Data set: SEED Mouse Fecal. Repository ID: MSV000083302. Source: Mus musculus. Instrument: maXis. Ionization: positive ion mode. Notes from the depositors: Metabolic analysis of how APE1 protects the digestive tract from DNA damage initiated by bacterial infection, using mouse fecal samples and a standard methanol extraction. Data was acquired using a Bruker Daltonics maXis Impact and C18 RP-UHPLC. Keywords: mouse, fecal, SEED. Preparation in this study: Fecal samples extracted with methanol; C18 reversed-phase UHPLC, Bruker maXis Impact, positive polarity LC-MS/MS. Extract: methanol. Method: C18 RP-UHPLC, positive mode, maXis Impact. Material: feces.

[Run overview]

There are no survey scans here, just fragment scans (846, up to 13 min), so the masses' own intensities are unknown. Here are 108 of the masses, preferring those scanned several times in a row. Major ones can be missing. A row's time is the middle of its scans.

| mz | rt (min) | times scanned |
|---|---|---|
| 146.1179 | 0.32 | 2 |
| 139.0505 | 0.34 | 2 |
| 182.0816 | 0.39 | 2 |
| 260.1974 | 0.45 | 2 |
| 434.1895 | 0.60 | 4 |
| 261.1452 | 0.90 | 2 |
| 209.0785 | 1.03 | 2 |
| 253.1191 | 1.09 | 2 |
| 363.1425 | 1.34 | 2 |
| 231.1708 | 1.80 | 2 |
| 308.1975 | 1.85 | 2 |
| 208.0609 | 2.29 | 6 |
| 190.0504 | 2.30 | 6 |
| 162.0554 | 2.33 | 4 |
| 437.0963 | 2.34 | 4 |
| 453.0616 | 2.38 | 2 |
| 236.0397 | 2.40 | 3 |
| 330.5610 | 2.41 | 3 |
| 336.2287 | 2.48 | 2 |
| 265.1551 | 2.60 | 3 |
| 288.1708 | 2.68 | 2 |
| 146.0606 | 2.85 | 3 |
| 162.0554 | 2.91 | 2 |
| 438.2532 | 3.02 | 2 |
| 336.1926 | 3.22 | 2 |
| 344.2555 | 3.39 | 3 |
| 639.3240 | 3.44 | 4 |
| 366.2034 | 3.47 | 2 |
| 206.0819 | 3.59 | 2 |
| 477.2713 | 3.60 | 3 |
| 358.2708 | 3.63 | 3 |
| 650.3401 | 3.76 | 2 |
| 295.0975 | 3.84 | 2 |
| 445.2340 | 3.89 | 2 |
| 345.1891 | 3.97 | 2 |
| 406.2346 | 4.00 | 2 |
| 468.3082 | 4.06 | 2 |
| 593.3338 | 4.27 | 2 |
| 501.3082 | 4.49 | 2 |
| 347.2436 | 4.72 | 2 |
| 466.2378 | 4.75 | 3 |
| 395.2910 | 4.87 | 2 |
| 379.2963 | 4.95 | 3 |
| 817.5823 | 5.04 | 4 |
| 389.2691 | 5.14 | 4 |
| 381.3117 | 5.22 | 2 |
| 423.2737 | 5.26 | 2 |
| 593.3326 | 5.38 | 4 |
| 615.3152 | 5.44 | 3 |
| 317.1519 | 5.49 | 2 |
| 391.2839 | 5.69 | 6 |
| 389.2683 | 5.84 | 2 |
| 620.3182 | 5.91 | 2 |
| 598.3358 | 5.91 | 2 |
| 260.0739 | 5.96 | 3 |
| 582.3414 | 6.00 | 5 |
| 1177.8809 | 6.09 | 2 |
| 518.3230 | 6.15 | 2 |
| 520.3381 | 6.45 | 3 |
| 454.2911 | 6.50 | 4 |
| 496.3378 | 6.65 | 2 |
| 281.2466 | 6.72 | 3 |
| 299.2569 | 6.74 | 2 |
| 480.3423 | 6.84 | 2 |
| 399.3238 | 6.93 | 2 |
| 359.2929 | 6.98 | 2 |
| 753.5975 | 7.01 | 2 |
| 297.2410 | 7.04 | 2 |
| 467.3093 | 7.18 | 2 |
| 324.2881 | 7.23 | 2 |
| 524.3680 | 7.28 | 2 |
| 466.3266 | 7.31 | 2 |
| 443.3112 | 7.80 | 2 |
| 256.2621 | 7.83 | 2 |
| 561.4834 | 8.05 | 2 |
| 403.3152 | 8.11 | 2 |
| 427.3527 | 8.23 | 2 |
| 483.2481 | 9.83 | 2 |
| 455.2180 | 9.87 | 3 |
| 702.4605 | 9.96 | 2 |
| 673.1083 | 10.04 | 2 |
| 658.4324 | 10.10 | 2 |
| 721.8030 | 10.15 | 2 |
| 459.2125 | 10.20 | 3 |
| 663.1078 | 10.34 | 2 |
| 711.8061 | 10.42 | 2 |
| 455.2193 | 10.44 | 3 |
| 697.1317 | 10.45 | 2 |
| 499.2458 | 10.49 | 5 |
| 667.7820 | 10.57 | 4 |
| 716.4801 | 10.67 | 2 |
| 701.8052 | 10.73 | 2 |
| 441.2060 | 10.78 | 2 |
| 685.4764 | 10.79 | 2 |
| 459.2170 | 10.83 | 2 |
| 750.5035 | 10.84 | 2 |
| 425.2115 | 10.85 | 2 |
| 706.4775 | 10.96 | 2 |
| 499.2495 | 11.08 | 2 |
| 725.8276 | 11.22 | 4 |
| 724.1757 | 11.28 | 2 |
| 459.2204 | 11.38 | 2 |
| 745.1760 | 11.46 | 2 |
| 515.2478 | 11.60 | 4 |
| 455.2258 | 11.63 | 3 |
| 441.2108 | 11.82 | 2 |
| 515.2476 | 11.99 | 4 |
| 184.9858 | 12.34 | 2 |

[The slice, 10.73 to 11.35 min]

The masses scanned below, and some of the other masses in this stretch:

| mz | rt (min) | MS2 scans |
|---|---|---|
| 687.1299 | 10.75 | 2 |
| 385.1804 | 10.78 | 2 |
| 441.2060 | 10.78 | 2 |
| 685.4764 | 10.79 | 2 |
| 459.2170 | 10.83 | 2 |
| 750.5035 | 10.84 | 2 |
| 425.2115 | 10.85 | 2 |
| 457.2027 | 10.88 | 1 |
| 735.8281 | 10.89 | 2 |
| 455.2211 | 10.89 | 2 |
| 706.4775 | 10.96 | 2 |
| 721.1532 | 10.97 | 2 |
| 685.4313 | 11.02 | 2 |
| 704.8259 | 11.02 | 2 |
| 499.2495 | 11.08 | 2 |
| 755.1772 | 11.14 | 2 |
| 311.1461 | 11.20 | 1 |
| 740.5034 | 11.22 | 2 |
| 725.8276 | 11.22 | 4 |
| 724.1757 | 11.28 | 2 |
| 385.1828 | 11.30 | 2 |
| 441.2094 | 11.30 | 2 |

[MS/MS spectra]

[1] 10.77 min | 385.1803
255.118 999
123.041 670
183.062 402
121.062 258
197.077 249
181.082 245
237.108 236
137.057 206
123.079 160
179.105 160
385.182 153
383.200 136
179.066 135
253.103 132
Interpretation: Tentative composition C17H30NaO8+. Estimated probability 0.60.
Peak formulas, by exact mass:
- 121.062 = C6H10NaO+
- 123.041 = C5H8NaO2+
- 137.057 = C6H10NaO2+
- 179.066 = C8H12NaO3+
- 181.082 = C8H14NaO3+
- 183.062 = C7H12NaO4+
- 197.077 = C8H14NaO4+ (loss of C9H16O4)
- 237.108 = C11H18NaO4+ (loss of C6H12O4)
- 253.103 = C11H18NaO5+ (loss of C6H12O3)
- 255.118 = C11H20NaO5+ (loss of C6H10O3)
- 385.182 = C17H30NaO8+ (precursor)

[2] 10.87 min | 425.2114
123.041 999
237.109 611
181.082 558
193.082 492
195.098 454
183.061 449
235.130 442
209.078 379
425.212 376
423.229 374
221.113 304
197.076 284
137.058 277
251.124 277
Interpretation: Tentative composition C20H34NaO8+. A better scan would help confirm this. Estimated probability 0.72.
Peak formulas, by exact mass:
- 123.041 = C5H8NaO2+
- 137.058 = C6H10NaO2+
- 181.082 = C8H14NaO3+
- 183.061 = C7H12NaO4+
- 193.082 = C9H14NaO3+
- 195.098 = C9H16NaO3+
- 209.078 = C9H14NaO4+
- 221.113 = C11H18NaO3+
- 235.130 = C12H20NaO3+ (loss of C8H14O5)
- 237.109 = C11H18NaO4+ (loss of C9H16O4)
- 251.124 = C12H20NaO4+ (loss of C8H14O4)
- 425.212 = C20H34NaO8+ (precursor)

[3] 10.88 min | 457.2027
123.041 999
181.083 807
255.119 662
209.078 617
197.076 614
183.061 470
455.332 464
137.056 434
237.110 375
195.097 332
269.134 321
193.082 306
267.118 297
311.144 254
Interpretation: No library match. No formula scored well. Mass differences fit C6H10O4 to 311.144.

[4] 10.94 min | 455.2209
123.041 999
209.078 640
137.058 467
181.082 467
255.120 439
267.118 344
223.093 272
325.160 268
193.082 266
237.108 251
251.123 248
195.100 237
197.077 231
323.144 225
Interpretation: Ion C21H36NaO9+, likely [M+Na]+ of C21H36O9; structure open. A better scan would help confirm this. Estimated probability 0.71.
Peak formulas, by exact mass:
- 123.041 = C5H8NaO2+
- 137.058 = C6H10NaO2+
- 181.082 = C8H14NaO3+
- 193.082 = C9H14NaO3+
- 197.077 = C8H14NaO4+
- 209.078 = C9H14NaO4+
- 223.093 = C10H16NaO4+
- 237.108 = C11H18NaO4+
- 251.123 = C12H20NaO4+
- 267.118 = C12H20NaO5+ (loss of C9H16O4)
- 323.144 = C15H24NaO6+ (loss of C6H12O3)
- 325.160 = C15H26NaO6+ (loss of C6H10O3)

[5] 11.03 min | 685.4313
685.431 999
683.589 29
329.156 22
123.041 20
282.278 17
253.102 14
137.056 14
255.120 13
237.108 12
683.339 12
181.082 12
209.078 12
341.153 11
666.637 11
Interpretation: Tentative composition C42H63NaO4P+. Another ion of the same compound would help confirm this.

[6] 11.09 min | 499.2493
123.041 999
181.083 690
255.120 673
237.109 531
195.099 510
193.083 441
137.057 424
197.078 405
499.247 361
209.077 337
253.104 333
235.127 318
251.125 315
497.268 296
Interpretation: Tentative composition C23H40NaO10+. A better scan would help confirm this. Estimated probability 0.72.
Peak formulas, by exact mass:
- 123.041 = C5H8NaO2+
- 137.057 = C6H10NaO2+
- 181.083 = C8H14NaO3+
- 193.083 = C9H14NaO3+
- 197.078 = C8H14NaO4+
- 209.077 = C9H14NaO4+
- 237.109 = C11H18NaO4+
- 499.247 = C23H40NaO10+ (precursor)

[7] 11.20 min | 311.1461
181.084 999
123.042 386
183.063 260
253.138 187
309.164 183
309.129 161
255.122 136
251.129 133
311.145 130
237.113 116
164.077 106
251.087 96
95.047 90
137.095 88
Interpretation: Tentative composition C14H24NaO6+. The call may need more than this one scan. Estimated probability 0.53.
Peak formulas, by exact mass:
- 95.047 = C4H8NaO+
- 123.042 = C5H8NaO2+ (loss of C9H16O4)
- 181.084 = C8H14NaO3+ (loss of C6H10O3)
- 183.063 = C7H12NaO4+ (loss of C7H12O2)
- 251.087 = C11H16NaO5+ (loss of C3H8O)
- 251.129 = C14H19O4+
- 311.145 = C14H24NaO6+ (precursor)

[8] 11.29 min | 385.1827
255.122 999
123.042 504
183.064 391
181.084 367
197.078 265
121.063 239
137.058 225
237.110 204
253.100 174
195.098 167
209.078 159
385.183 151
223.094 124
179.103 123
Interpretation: Tentative composition C17H30NaO8+. Estimated probability 0.60.
Peak formulas, by exact mass:
- 121.063 = C6H10NaO+
- 123.042 = C5H8NaO2+
- 179.103 = C9H16NaO2+
- 195.098 = C9H16NaO3+ (loss of C8H14O5)
- 197.078 = C8H14NaO4+ (loss of C9H16O4)
- 209.078 = C9H14NaO4+ (loss of C8H16O4)
- 223.094 = C10H16NaO4+ (loss of C7H14O4)
- 237.110 = C11H18NaO4+ (loss of C6H12O4)
- 385.183 = C17H30NaO8+ (precursor)

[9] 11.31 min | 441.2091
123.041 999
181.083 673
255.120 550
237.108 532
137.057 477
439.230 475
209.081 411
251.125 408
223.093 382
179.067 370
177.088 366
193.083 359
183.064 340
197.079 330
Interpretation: Ion C20H34NaO9+, likely [M+Na]+ of C20H34O9; structure open. A better scan would help confirm this. Estimated probability 0.75.
Peak formulas, by exact mass:
- 123.041 = C5H8NaO2+
- 137.057 = C6H10NaO2+
- 177.088 = C9H14NaO2+
- 179.067 = C8H12NaO3+
- 181.083 = C8H14NaO3+
- 193.083 = C9H14NaO3+
- 197.079 = C8H14NaO4+
- 223.093 = C10H16NaO4+
- 237.108 = C11H18NaO4+

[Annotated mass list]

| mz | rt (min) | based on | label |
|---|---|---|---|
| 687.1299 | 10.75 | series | probably an ethoxylated polymer, in a series 44.026 Da apart in neutral mass |
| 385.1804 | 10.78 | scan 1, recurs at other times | tentatively C17H30NaO8+ (perhaps background, or a peak's tail) |
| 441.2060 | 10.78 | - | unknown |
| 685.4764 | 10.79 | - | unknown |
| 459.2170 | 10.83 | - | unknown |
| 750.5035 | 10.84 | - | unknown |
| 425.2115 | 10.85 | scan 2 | tentatively C20H34NaO8+ |
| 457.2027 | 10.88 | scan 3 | unknown |
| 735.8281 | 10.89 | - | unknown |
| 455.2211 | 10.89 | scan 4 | probably C21H36O9 [M+Na]+ |
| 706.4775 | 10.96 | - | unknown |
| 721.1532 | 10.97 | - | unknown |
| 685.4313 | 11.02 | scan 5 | tentatively C42H63NaO4P+ |
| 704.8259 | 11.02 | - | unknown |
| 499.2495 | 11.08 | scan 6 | tentatively C23H40NaO10+ |
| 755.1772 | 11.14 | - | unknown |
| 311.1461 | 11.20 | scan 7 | tentatively C14H24NaO6+ |
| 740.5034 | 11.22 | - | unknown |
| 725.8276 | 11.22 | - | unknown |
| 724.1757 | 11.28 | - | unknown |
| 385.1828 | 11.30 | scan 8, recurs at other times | tentatively C17H30NaO8+ (perhaps background, or a peak's tail) |
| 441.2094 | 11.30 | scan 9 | probably C20H34O9 [M+Na]+ |